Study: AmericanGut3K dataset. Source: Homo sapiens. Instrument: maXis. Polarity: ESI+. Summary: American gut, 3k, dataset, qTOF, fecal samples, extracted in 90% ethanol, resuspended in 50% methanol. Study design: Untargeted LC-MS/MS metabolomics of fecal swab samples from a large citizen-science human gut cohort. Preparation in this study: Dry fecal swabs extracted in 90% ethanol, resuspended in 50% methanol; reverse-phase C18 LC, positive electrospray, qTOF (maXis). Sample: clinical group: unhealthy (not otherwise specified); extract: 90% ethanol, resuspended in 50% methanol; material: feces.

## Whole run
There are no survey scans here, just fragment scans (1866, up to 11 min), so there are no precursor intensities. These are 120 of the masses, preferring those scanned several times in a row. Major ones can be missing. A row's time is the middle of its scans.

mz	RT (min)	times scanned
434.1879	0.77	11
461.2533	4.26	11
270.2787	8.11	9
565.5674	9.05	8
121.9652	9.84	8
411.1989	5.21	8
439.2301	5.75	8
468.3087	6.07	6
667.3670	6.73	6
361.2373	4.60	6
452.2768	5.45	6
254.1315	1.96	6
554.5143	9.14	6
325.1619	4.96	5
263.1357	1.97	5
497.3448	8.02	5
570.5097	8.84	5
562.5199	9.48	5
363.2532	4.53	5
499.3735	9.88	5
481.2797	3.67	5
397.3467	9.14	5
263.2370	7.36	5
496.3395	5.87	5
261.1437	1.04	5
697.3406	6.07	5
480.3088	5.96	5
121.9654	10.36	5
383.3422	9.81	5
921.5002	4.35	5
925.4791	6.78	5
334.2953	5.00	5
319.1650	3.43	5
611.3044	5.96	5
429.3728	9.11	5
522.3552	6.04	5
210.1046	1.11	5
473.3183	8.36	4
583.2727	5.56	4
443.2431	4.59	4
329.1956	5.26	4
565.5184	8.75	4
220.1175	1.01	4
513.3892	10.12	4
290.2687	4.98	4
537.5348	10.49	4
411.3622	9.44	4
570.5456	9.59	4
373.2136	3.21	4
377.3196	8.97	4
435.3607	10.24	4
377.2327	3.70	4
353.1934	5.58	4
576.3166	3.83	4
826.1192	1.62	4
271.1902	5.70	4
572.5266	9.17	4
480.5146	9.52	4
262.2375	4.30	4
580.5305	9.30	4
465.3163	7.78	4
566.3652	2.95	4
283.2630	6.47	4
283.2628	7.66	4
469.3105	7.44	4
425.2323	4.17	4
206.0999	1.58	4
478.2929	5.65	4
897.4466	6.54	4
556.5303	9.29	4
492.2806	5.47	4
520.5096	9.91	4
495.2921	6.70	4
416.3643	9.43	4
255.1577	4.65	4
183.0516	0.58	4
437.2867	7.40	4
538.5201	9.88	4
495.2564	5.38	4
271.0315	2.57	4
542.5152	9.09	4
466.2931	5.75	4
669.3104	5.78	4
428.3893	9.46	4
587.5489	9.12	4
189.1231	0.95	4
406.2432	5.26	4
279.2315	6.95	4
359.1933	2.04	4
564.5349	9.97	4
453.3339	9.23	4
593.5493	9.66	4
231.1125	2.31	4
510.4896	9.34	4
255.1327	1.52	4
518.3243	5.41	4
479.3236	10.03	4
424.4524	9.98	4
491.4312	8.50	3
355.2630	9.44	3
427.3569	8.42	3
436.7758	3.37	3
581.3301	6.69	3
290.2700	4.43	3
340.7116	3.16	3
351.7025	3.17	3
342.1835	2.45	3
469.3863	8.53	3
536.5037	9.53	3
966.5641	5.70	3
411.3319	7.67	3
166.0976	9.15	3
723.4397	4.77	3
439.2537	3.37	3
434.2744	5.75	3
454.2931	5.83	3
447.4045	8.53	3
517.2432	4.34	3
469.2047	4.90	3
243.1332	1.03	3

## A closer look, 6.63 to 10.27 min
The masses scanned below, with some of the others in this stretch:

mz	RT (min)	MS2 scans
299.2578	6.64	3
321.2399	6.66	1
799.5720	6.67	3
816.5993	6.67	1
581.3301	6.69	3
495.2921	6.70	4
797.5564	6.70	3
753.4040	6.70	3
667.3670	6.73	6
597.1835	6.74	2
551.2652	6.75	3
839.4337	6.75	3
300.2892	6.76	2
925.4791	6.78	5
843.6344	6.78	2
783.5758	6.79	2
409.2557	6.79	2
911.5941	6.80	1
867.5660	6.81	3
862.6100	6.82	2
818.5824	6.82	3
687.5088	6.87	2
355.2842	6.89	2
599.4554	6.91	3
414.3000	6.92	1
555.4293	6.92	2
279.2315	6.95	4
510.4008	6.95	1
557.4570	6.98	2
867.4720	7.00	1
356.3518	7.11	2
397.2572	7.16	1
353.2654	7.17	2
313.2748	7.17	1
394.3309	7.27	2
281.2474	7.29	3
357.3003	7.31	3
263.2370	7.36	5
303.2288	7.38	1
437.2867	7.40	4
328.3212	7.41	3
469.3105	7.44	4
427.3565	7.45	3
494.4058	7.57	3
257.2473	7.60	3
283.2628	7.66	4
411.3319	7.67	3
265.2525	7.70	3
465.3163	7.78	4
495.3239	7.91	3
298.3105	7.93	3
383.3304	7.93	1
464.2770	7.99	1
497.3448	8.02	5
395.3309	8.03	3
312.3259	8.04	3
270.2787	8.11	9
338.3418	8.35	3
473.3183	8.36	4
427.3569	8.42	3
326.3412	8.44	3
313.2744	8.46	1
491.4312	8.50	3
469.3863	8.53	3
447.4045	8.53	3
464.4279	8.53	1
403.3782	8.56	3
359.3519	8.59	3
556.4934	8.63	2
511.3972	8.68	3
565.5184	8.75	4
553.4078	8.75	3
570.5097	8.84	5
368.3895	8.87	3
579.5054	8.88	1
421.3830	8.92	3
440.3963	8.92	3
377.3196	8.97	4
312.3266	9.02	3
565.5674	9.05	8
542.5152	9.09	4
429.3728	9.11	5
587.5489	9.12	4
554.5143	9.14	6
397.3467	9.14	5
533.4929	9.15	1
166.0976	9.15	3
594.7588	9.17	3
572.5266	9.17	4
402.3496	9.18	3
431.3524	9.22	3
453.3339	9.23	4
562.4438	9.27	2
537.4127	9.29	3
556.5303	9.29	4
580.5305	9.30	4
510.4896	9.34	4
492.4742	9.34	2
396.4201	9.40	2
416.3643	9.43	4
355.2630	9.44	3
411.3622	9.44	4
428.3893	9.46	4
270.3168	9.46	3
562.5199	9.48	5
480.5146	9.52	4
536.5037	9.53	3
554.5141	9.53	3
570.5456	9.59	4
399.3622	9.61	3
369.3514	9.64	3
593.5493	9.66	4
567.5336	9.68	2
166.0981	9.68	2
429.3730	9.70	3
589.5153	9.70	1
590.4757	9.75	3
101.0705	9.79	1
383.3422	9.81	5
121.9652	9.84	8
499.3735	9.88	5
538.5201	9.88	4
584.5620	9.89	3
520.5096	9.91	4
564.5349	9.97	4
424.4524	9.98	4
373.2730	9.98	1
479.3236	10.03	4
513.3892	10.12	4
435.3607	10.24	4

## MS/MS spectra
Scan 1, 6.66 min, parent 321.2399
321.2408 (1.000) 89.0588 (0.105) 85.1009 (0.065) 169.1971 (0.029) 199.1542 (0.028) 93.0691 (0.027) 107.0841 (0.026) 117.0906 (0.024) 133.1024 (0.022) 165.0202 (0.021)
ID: Best ion formula, uncertain: C18H34NaO3+. A better scan would help confirm this.

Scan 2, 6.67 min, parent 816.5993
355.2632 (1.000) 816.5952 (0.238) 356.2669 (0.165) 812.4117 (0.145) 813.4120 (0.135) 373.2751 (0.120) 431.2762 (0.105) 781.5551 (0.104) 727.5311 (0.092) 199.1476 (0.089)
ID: Best ion formula, uncertain: C48H82NO9+. Confidence 0.72.
Possible structures for C48H78O9 [M+NH4]+ (probability):
CC(CCC(=O)OC1CCC2(C)C(C1)CC(O)C1C2CC(O)C2(C)C(C(C)CCC(=O)O)CCC12)C1CCC2C3C(O)CC4CC(O)CCC4(C)C3CC(O)C12C 45%
CC(CCC(=O)OC(=O)CCC(C)C1CCC2C3C(O)CC4CC(O)CCC4(C)C3CC(O)C12C)C1CCC2C3C(O)CC4CC(O)CCC4(C)C3CC(O)C12C 9%
CC(CCC(=O)O)C1CCC2C3C(O)CC4CCCC(C5CC(O)CC6CC(O)C7C8CCC(C(C)CCC(=O)O)C8(C)C(O)CC7C65C)C4(C)C3CC(O)C12C 6%
not listed 40%
Fragment ions:
m/z 816.5952 precursor
m/z 727.5311 C48H71O5+
m/z 431.2762 C26H39O5+
m/z 373.2751 C27H35N+•
m/z 355.2632 C24H35O2+
m/z 199.1476 C15H19+

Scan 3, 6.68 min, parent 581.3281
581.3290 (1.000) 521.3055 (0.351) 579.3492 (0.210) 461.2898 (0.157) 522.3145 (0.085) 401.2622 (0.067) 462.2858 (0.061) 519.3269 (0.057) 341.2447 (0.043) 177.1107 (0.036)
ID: Best ion formula, uncertain: C29H50NaO10+. Confidence 0.57.
Fragment ions:
m/z 581.3290 precursor
m/z 522.3145 C27H47NaO8+•
m/z 521.3055 C27H46NaO8+ loss of C2H4O2
m/z 519.3269 C28H48NaO7+ loss of CH2O3
m/z 461.2898 C27H41O6+
m/z 341.2447 C21H34NaO2+

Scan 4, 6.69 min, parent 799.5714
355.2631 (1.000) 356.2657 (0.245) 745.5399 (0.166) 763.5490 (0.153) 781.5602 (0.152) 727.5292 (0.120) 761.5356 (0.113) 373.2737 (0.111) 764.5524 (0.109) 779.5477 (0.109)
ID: Tentatively CC(CCC(=O)OC1CCC2(C)C(C1)CC(O)C1C2CC(O)C2(C)C(C(C)CCC(=O)O)CCC12)C1CCC2C3C(O)CC4CC(O)CCC4(C)C3CC(O)C12C or a related isomer (C48H78O9, [M+H]+). Confidence 0.52.
Possible structures for C48H78O9 [M+H]+ (probability):
CC(CCC(=O)OC1CCC2(C)C(C1)CC(O)C1C2CC(O)C2(C)C(C(C)CCC(=O)O)CCC12)C1CCC2C3C(O)CC4CC(O)CCC4(C)C3CC(O)C12C 43%
CC(CCC(=O)OC(=O)CCC(C)C1CCC2C3C(O)CC4CC(O)CCC4(C)C3CC(O)C12C)C1CCC2C3C(O)CC4CC(O)CCC4(C)C3CC(O)C12C 7%
not listed 50%
Fragment ions:
m/z 781.5602 C48H77O8+ loss of H2O
m/z 763.5490 C48H75O7+ loss of 2 H2O
m/z 745.5399 C48H73O6+ loss of 3 H2O
m/z 727.5292 C48H71O5+
m/z 373.2737 C24H37O3+
m/z 355.2631 C24H35O2+

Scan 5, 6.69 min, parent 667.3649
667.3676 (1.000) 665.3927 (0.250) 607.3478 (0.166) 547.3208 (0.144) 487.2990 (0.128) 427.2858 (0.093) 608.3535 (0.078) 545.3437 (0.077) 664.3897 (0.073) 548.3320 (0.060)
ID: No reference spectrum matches. No formula scored well. Losses from the precursor: C6H12O6 to 487.2990.

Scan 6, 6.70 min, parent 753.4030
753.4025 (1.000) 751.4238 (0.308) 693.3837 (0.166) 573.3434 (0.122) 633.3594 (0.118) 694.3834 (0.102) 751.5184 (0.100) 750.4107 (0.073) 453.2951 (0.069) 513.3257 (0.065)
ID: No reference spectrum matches. No formula scored well.

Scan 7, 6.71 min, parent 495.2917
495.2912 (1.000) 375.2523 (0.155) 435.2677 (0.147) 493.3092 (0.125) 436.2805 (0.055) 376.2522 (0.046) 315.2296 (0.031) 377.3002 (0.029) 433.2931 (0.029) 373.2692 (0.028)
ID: Best ion formula, uncertain: C25H44NaO8+.

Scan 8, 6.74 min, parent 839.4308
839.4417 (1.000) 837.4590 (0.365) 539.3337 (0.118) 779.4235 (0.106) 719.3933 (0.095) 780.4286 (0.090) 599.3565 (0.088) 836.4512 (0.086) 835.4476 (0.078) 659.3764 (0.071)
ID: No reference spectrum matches. No formula scored well.

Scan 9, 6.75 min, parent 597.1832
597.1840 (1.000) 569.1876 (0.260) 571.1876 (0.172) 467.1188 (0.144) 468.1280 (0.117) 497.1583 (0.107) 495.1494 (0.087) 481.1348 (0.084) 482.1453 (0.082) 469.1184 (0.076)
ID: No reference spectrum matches. No formula scored well. Losses from the precursor: CO to 569.1876.

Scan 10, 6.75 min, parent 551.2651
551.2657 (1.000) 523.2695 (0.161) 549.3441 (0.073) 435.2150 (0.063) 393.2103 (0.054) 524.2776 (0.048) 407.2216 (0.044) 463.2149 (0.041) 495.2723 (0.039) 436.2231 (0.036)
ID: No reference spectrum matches. No formula scored well. Losses from the precursor: CO to 523.2695.

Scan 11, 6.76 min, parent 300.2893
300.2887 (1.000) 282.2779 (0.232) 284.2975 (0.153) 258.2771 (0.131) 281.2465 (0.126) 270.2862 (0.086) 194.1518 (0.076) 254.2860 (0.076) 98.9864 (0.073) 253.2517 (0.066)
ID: Ion formula C18H38NO2+; adduct and structure open.

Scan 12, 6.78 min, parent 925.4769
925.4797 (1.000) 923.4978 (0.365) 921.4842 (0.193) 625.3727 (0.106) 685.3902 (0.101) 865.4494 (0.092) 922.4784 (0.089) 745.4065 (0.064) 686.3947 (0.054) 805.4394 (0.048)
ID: Best ion formula, uncertain: C45H74NaO18+. A better scan would help confirm this.

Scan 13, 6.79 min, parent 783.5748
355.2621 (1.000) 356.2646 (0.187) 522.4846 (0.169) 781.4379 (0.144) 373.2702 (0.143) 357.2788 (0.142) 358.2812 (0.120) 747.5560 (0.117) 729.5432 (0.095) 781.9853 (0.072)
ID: Best ion formula, uncertain: C48H79O8+. This spectrum alone may not be enough to confirm it. Confidence 0.54.
Possible structures for C48H78O8 [M+H]+ (probability):
CC(CCC(=O)O)C1CCC2C3C(O)CC4CC(OC(=O)CCC(C)C5CCC6C7C(O)CC8CC(O)CCC8(C)C7CC(O)C56C)CCC4(C)C3CCC12C 19%
CC(CCC(=O)OC1CCC2(C)C(C1)CC(O)C1C2CC(O)C2(C)C(C(C)CCC(=O)O)CCC12)C1CCC2C3CCC4CC(O)CCC4(C)C3CC(O)C12C 5%
CC(CCC(=O)OC1CCC2(C)C(C1)CC(O)C1C2CC(O)C2(C)C(C(C)CCC(=O)O)CCC12)C1CCC2C3C(O)CC4CC(O)CCC4(C)C3CCC12C 3%
not listed 73%
Fragment ions:
m/z 747.5560 C48H75O6+ loss of 2 H2O
m/z 729.5432 C48H73O5+ loss of 3 H2O
m/z 357.2788 C24H37O2+
m/z 355.2621 C24H35O2+

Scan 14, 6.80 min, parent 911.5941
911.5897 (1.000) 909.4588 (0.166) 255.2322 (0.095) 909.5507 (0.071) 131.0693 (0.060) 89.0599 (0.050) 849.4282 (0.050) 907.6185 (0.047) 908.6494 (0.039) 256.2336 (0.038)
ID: Best ion formula, uncertain: C62H80NaO4+. This ion alone may not settle the call.

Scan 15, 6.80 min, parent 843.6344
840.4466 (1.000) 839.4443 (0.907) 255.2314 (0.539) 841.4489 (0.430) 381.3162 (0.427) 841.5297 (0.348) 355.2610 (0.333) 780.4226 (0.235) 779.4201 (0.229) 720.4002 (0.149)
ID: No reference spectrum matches. No formula scored well.

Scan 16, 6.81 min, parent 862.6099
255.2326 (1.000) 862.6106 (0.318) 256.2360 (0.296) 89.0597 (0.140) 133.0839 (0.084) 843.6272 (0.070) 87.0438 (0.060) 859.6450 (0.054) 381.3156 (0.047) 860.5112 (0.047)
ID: Best ion formula, uncertain: C42H88NO16+. A better scan would help confirm this.

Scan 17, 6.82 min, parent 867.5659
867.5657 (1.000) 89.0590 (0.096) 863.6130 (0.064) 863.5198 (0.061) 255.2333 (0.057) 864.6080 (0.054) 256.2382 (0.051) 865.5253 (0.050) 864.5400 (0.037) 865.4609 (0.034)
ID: Best ion formula, uncertain: C42H84NaO16+. This ion alone may not settle the call.

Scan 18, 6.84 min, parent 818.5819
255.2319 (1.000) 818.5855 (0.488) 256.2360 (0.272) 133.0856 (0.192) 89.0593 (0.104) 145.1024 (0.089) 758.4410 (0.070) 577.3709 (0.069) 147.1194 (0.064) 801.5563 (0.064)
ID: Tentatively CCCCCCCCCCCCCC(=O)OCCOCCOCCOCCOCCOCCOCCOCCOCCOCCOCCOCCOCCO or a related isomer (C40H80O15, [M+NH4]+). Confidence 0.65.
Fragment ions:
m/z 818.5855 precursor
m/z 801.5563 C40H81O15+ loss of NH3
m/z 255.2319 C16H31O2+
m/z 133.0856 C6H13O3+
m/z 89.0593 C4H9O2+

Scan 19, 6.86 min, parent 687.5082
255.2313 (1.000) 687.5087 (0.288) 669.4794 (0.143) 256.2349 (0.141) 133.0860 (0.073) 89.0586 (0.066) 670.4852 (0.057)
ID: Best ion formula, uncertain: C35H73O12+. The selected precursor is its M+2 isotope peak. Confidence 0.67.

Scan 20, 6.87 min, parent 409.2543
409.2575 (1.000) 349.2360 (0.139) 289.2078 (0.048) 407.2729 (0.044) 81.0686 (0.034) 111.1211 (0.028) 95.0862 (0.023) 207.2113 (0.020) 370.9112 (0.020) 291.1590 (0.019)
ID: Best ion formula, uncertain: C21H38NaO6+. A better scan would help confirm this.

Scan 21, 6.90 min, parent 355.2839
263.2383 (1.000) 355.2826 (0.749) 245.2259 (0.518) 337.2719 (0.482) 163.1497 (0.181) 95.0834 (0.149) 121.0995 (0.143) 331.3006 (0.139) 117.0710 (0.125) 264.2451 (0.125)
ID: Ion formula C21H39O4+; adduct and structure open.

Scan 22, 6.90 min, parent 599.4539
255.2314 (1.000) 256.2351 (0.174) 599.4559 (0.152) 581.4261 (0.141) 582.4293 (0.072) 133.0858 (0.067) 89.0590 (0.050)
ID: Best ion formula, uncertain: C31H65O10+. The selected precursor is its M+2 isotope peak. Confidence 0.61.

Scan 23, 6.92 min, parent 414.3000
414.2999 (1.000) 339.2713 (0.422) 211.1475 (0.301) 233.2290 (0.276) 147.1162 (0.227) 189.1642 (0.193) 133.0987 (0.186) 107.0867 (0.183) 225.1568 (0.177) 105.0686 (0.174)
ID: Ion formula C26H40NO3+; adduct and structure open.

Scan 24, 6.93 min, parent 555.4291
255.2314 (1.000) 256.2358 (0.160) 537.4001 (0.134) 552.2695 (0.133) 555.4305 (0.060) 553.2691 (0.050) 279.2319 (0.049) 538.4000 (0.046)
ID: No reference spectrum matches. Formula candidates: C33H55N4O3+ 0.17.

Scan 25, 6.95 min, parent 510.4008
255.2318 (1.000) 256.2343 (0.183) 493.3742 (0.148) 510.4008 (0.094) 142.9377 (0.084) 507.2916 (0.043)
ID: Tentatively CCCCCCCCCCCCCC(=O)OCCOCCOCCOCCOCCOCCO or a related isomer (C26H52O8, [M+NH4]+). Confidence 0.59. Likely class: Fatty Acyls.
Fragment ions:
m/z 510.4008 precursor
m/z 493.3742 C26H53O8+ loss of NH3
m/z 255.2318 C16H31O2+

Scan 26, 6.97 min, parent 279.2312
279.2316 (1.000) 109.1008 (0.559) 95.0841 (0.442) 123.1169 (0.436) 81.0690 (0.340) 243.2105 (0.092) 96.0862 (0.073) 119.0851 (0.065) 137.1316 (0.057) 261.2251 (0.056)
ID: Probably FA 18:3, C18H30O2, as [M+H]+. Confidence 0.80.
Fragment ions:
m/z 279.2316 precursor
m/z 243.2105 C18H27+ loss of 2 H2O
m/z 137.1316 C10H17+
m/z 123.1169 C9H15+
m/z 119.0851 C9H11+
m/z 109.1008 C8H13+
m/z 81.0690 C6H9+

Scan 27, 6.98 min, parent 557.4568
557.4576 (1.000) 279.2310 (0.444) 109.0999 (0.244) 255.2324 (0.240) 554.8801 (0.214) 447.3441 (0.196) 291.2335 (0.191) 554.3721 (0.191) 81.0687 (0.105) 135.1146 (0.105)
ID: Appears at about the same time as scan 26, and together they fit one molecule, C18H30O2, as [M+H]+ there and [2M+H]+ here. So this ion is probably C36H61O4+.
Fragment ions:
m/z 557.4576 precursor
m/z 447.3441 C28H47O4+
m/z 279.2310 C18H31O2+
m/z 255.2324 C16H31O2+
m/z 109.0999 C8H13+
m/z 81.0687 C6H9+

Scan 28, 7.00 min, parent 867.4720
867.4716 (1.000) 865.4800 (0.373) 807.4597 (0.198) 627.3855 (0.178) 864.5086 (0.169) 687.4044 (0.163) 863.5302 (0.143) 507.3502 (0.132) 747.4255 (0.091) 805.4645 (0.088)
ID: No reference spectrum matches. No formula scored well.

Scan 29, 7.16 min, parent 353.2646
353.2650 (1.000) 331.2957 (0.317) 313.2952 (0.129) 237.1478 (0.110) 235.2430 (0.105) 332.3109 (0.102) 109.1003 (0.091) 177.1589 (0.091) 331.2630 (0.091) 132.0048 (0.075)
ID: Best ion formula, uncertain: C19H38NaO4+. This ion alone may not settle the call.

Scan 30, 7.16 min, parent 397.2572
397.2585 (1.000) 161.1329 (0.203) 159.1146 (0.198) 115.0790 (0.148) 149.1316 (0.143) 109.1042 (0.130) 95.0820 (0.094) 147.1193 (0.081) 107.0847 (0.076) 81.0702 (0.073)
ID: Best ion formula, uncertain: C22H37O6+.

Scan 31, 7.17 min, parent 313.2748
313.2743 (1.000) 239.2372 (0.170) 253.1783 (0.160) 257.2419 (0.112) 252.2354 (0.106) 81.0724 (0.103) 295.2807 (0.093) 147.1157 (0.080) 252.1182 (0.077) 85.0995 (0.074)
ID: Best ion formula, uncertain: C19H37O3+. A better scan would help confirm this.

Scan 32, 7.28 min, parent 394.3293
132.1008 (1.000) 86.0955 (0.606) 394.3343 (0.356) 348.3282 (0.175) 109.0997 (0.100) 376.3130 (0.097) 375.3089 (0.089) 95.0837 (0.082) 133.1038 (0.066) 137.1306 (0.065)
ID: Tentatively the lipid FA 18:2 amide of leucine (C24H43NO3, [M+H]+). A better scan would help confirm this. Confidence 0.54.
Fragment ions:
m/z 394.3343 precursor
m/z 132.1008 C6H14NO2+
m/z 86.0955 C5H12N+

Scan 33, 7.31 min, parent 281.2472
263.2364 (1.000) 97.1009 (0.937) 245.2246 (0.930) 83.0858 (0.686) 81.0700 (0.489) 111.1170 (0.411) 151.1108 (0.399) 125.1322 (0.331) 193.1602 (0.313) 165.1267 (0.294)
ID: Ion C18H33O2+, likely [M+H]+ of C18H32O2; structure open. Confidence 0.83. Likely class: Fatty Acyls.
Fragment ions:
m/z 263.2364 C18H31O+ loss of H2O
m/z 245.2246 C18H29+ loss of 2 H2O
m/z 165.1267 C11H17O+
m/z 151.1108 C10H15O+
m/z 125.1322 C9H17+
m/z 111.1170 C8H15+
m/z 97.1009 C7H13+
m/z 83.0858 C6H11+
m/z 81.0700 C6H9+

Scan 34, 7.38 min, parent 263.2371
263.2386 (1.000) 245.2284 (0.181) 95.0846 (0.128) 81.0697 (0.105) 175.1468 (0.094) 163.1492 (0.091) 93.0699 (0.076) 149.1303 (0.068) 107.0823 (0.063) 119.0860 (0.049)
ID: Appears at about the same time as scan 33, and together they fit one molecule, C18H32O2, as [M+H]+ there and [M+H-H2O]+ here. Without that clue: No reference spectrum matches. No formula scored well. Small ions: 119.0860 C9H11+, 95.0846 C7H11+, 93.0699 C7H9+, 81.0697 C6H9+.

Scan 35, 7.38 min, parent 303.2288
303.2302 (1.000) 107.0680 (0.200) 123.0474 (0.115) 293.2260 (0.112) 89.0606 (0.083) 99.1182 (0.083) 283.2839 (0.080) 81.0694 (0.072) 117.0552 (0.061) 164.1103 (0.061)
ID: Best ion formula, uncertain: C18H32NaO2+. A better scan would help confirm this.

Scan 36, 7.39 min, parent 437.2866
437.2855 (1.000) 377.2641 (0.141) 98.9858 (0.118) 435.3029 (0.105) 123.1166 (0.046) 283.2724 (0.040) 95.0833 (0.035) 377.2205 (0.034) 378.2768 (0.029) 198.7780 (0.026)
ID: Best ion formula, uncertain: C23H42NaO6+.

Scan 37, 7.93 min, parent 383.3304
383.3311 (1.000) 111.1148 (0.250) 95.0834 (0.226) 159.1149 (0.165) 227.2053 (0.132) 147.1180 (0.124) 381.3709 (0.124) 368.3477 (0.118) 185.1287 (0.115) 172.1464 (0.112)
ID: Best ion formula, uncertain: C27H43O+. This ion alone may not settle the call.

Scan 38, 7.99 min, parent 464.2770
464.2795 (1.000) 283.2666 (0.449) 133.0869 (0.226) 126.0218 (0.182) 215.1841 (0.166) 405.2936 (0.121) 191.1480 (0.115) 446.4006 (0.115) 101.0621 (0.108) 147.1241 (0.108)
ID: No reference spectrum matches. No formula scored well. Small ions: 147.1241 C5H15N4O+.

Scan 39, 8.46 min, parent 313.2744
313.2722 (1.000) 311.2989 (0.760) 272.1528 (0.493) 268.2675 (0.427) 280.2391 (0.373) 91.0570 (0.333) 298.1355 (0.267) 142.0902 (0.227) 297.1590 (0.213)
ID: Best ion formula, uncertain: C19H37O3+. Possibly formed in the source.

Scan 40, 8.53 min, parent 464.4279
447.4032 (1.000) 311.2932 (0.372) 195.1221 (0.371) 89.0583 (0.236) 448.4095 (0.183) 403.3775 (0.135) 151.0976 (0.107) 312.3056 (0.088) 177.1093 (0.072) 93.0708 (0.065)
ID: Ion C26H58NO5+, likely [M+NH4]+ of C26H54O5; structure open. Confidence 0.92.
Possible structures for C26H54O5 [M+NH4]+ (probability):
2-[2-[2-(2-octadecoxyethoxy)ethoxy]ethoxy]ethanol, CCCCCCCCCCCCCCCCCCOCCOCCOCCOCCO 41%
not listed 59%
Fragment ions:
m/z 447.4032 C26H55O5+ loss of NH3
m/z 403.3775 C24H51O4+ loss of C2H7NO
m/z 195.1221 C8H19O5+

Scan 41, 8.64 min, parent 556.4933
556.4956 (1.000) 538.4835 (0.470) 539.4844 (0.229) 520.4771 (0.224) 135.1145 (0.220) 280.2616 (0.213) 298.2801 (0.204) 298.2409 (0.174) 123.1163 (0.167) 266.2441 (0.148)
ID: Best ion formula, uncertain: C33H66NO5+.

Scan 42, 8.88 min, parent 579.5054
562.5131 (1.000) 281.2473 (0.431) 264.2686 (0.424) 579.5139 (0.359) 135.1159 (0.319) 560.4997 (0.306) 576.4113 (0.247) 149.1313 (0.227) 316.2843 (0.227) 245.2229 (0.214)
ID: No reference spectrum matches. No formula scored well. Small ions: 149.1313 C11H17+, 135.1159 C10H15+.

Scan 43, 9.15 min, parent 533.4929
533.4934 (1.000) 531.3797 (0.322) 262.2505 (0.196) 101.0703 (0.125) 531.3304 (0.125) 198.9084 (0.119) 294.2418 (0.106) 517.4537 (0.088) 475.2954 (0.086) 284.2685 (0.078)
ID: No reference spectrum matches. No formula scored well. Small ions: 101.0703 C4H9N2O+.

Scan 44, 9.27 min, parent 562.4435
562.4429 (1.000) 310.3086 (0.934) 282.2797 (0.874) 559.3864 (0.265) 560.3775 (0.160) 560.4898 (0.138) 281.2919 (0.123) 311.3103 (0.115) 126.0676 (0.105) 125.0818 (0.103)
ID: Ion C32H61NNaO5+, likely [M+Na]+ of C32H61NO5; structure open. Confidence 0.91. Likely class: Carboxylic acids and derivatives. This ion alone may not settle the call.
Fragment ions:
m/z 562.4429 precursor
m/z 310.3086 C20H40NO+
m/z 282.2797 C18H36NO+

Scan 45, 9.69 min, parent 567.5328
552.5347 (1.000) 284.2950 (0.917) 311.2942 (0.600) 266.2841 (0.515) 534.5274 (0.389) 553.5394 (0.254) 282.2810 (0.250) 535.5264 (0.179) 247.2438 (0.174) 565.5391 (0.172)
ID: Ion formula C36H71O4+; adduct and structure open. A better scan would help confirm this. Some main peaks are unassigned, so the spectrum may be mixed.

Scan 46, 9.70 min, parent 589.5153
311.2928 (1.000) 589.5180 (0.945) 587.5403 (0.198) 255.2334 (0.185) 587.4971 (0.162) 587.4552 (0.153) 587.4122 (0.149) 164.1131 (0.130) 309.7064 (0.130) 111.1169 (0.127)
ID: Best ion formula, uncertain: C36H70NaO4+. A better scan would help confirm this.

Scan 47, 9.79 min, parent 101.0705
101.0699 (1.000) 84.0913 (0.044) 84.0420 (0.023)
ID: Best ion formula, uncertain: C4H9N2O+. Possibly formed in the source.

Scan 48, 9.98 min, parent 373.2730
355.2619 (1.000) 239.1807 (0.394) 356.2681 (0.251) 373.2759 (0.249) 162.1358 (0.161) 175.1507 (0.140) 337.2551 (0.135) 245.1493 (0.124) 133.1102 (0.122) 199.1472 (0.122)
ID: Ion C24H37O3+, likely [M+H]+ of C24H36O3; structure open.

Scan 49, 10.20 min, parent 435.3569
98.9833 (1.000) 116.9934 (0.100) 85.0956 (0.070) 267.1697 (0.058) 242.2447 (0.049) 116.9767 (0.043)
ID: Tentatively Tris(2-ethylhexyl)phosphate, CCCCC(CC)COP(=O)(OCC(CC)CCCC)OCC(CC)CCCC (C24H51O4P, [M+H]+). Confidence 0.52. Likely class: Organic phosphoric acids and derivatives. A better scan would help confirm this.
Possible structures for C24H51O4P [M+H]+ (probability):
Tris(2-ethylhexyl)phosphate, CCCCC(CC)COP(=O)(OCC(CC)CCCC)OCC(CC)CCCC 52%
trioctyl phosphate, CCCCCCCCOP(=O)(OCCCCCCCC)OCCCCCCCC 11%
tris(6-methylheptan-2-yl) phosphate, CC(C)CCCC(C)OP(=O)(OC(C)CCCC(C)C)OC(C)CCCC(C)C 5%
trioctan-4-yl phosphate, CCCCC(CCC)OP(=O)(OC(CCC)CCCC)OC(CCC)CCCC 3%
tris(5-methylheptyl) phosphate, CCC(C)CCCCOP(=O)(OCCCCC(C)CC)OCCCCC(C)CC 3%
not listed 26%
Fragment ions:
m/z 98.9833 H4O4P+

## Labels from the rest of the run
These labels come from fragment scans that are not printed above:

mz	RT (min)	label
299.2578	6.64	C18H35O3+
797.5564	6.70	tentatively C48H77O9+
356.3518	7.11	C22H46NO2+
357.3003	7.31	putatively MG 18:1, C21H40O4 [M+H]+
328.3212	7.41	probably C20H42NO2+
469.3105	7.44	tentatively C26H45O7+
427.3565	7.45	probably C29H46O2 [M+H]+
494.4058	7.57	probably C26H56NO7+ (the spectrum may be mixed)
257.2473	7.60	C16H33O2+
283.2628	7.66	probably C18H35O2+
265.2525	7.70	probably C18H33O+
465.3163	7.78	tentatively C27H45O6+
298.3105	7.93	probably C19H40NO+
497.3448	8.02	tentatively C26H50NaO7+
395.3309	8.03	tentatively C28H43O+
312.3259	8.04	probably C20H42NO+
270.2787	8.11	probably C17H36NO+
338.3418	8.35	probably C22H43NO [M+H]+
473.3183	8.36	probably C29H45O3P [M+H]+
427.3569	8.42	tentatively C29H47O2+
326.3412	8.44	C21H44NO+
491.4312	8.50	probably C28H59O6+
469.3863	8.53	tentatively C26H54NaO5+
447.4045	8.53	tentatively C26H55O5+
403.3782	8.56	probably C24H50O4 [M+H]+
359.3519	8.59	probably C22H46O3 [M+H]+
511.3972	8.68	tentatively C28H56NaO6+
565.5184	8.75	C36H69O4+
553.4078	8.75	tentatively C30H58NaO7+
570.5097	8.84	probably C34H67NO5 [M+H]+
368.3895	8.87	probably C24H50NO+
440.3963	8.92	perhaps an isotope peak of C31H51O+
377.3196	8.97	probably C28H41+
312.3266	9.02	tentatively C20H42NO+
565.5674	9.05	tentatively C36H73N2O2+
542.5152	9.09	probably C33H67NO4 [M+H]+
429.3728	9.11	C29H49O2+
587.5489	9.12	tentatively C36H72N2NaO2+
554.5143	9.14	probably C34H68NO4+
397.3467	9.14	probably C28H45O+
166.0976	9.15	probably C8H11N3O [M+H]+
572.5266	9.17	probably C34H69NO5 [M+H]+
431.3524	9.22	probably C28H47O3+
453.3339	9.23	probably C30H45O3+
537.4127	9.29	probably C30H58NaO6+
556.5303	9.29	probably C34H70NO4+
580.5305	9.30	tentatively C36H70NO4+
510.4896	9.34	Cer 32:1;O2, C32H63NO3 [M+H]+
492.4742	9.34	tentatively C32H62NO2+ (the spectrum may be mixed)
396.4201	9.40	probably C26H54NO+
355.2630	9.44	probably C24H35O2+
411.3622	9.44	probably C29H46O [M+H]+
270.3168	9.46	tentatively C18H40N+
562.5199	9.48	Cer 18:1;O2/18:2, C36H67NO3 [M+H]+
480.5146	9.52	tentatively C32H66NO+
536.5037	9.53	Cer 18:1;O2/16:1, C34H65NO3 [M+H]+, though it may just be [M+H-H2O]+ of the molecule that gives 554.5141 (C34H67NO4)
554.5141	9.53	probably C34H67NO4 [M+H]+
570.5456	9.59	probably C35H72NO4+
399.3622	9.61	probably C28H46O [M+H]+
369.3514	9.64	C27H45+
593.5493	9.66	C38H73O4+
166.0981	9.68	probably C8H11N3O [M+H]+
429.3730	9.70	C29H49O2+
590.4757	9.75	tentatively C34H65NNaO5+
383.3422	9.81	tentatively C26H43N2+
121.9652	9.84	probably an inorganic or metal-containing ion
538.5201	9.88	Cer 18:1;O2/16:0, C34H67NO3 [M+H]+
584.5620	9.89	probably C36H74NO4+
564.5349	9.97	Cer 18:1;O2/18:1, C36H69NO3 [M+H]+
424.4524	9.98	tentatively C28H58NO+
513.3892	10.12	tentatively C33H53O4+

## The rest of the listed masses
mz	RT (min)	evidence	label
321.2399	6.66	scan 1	tentatively C18H34NaO3+
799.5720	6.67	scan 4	tentatively CC(CCC(=O)OC1CCC2(C)C(C1)CC(O)C1C2CC(O)C2(C)C(C(C)CCC(=O)O)CCC12)C1CCC2C3C(O)CC4CC(O)CCC4(C)C3CC(O)C12C or an isomer, C48H78O9 [M+H]+
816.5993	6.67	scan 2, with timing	probably [M+NH4]+ of the molecule that gives 799.5720 (C48H78O9)
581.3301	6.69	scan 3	tentatively C29H50NaO10+
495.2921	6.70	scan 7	tentatively C25H44NaO8+
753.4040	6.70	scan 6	unassigned
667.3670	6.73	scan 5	unassigned
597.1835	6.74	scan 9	unassigned
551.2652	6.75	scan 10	unassigned
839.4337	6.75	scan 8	unassigned
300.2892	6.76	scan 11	probably C18H38NO2+
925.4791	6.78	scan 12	tentatively C45H74NaO18+
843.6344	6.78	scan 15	unassigned
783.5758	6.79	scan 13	tentatively C48H79O8+
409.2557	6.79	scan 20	tentatively C21H38NaO6+
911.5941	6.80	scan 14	tentatively C62H80NaO4+
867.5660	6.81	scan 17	tentatively C42H84NaO16+
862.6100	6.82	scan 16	tentatively C42H88NO16+
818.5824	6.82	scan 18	tentatively CCCCCCCCCCCCCC(=O)OCCOCCOCCOCCOCCOCCOCCOCCOCCOCCOCCOCCOCCO or an isomer, C40H80O15 [M+NH4]+, usually a lab contaminant
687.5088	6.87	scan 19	perhaps an isotope peak of C35H73O12+
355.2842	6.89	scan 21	probably C21H39O4+
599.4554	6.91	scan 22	perhaps an isotope peak of C31H65O10+
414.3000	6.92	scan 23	probably C26H40NO3+
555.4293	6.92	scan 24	unassigned
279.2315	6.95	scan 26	likely FA 18:3, C18H30O2 [M+H]+
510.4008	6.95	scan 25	tentatively CCCCCCCCCCCCCC(=O)OCCOCCOCCOCCOCCOCCO or an isomer, C26H52O8 [M+NH4]+, usually a lab contaminant
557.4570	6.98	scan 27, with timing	probably [2M+H]+ of the molecule that gives 279.2315 (likely FA 18:3)
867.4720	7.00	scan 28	unassigned
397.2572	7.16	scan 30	tentatively C22H37O6+
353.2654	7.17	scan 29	tentatively C19H38NaO4+
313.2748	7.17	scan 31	tentatively C19H37O3+
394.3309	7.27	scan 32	tentatively FA 18:2 amide of leucine, C24H43NO3 [M+H]+
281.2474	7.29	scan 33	probably C18H32O2 [M+H]+
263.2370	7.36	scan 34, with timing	probably [M+H-H2O]+ of the molecule that gives 281.2474 (C18H32O2)
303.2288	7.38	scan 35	tentatively C18H32NaO2+
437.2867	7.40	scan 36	tentatively C23H42NaO6+
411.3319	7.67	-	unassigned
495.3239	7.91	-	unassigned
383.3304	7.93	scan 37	tentatively C27H43O+
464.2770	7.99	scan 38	unassigned
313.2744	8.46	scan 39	tentatively C19H37O3+
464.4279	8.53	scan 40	probably C26H54O5 [M+NH4]+
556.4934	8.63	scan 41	tentatively C33H66NO5+
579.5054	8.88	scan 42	unassigned
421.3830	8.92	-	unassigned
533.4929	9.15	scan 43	unassigned
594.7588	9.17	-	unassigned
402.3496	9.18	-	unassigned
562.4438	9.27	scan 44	probably C32H61NO5 [M+Na]+
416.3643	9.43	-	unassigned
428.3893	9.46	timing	probably [M+NH4]+ of the molecule that gives 411.3622 (C29H46O)
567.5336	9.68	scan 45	probably C36H71O4+ (the spectrum may be mixed)
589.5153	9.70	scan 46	tentatively C36H70NaO4+
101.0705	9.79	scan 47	tentatively C4H9N2O+
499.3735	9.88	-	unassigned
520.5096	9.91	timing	probably [M+H-H2O]+ of the molecule that gives 538.5201 (Cer 18:1;O2/16:0)
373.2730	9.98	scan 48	probably C24H36O3 [M+H]+
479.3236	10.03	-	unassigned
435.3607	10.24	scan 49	tentatively Tris(2-ethylhexyl)phosphate, C24H51O4P [M+H]+, usually a lab contaminant

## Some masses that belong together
- At 6.67 min, 2 masses probably come from one molecule, tentatively CC(CCC(=O)OC1CCC2(C)C(C1)CC(O)C1C2CC(O)C2(C)C(C(C)CCC(=O)O)CCC12)C1CCC2C3C(O)CC4CC(O)CCC4(C)C3CC(O)C12C or an isomer (C48H78O9): 799.5720 [M+H]+ and 816.5993 [M+NH4]+.
- At 6.95 min, 2 masses probably come from one molecule, likely FA 18:3 (C18H30O2): 279.2315 [M+H]+ and 557.4570 [2M+H]+.
- At 7.29 min, 2 masses probably come from one molecule, C18H32O2: 281.2474 [M+H]+ and 263.2370 [M+H-H2O]+.
- At 9.44 min, 2 masses probably come from one molecule, C29H46O: 411.3622 [M+H]+ and 428.3893 [M+NH4]+.
- At 9.88 min, 2 masses probably come from one molecule, Cer 18:1;O2/16:0 (C34H67NO3): 538.5201 [M+H]+ and 520.5096 [M+H-H2O]+.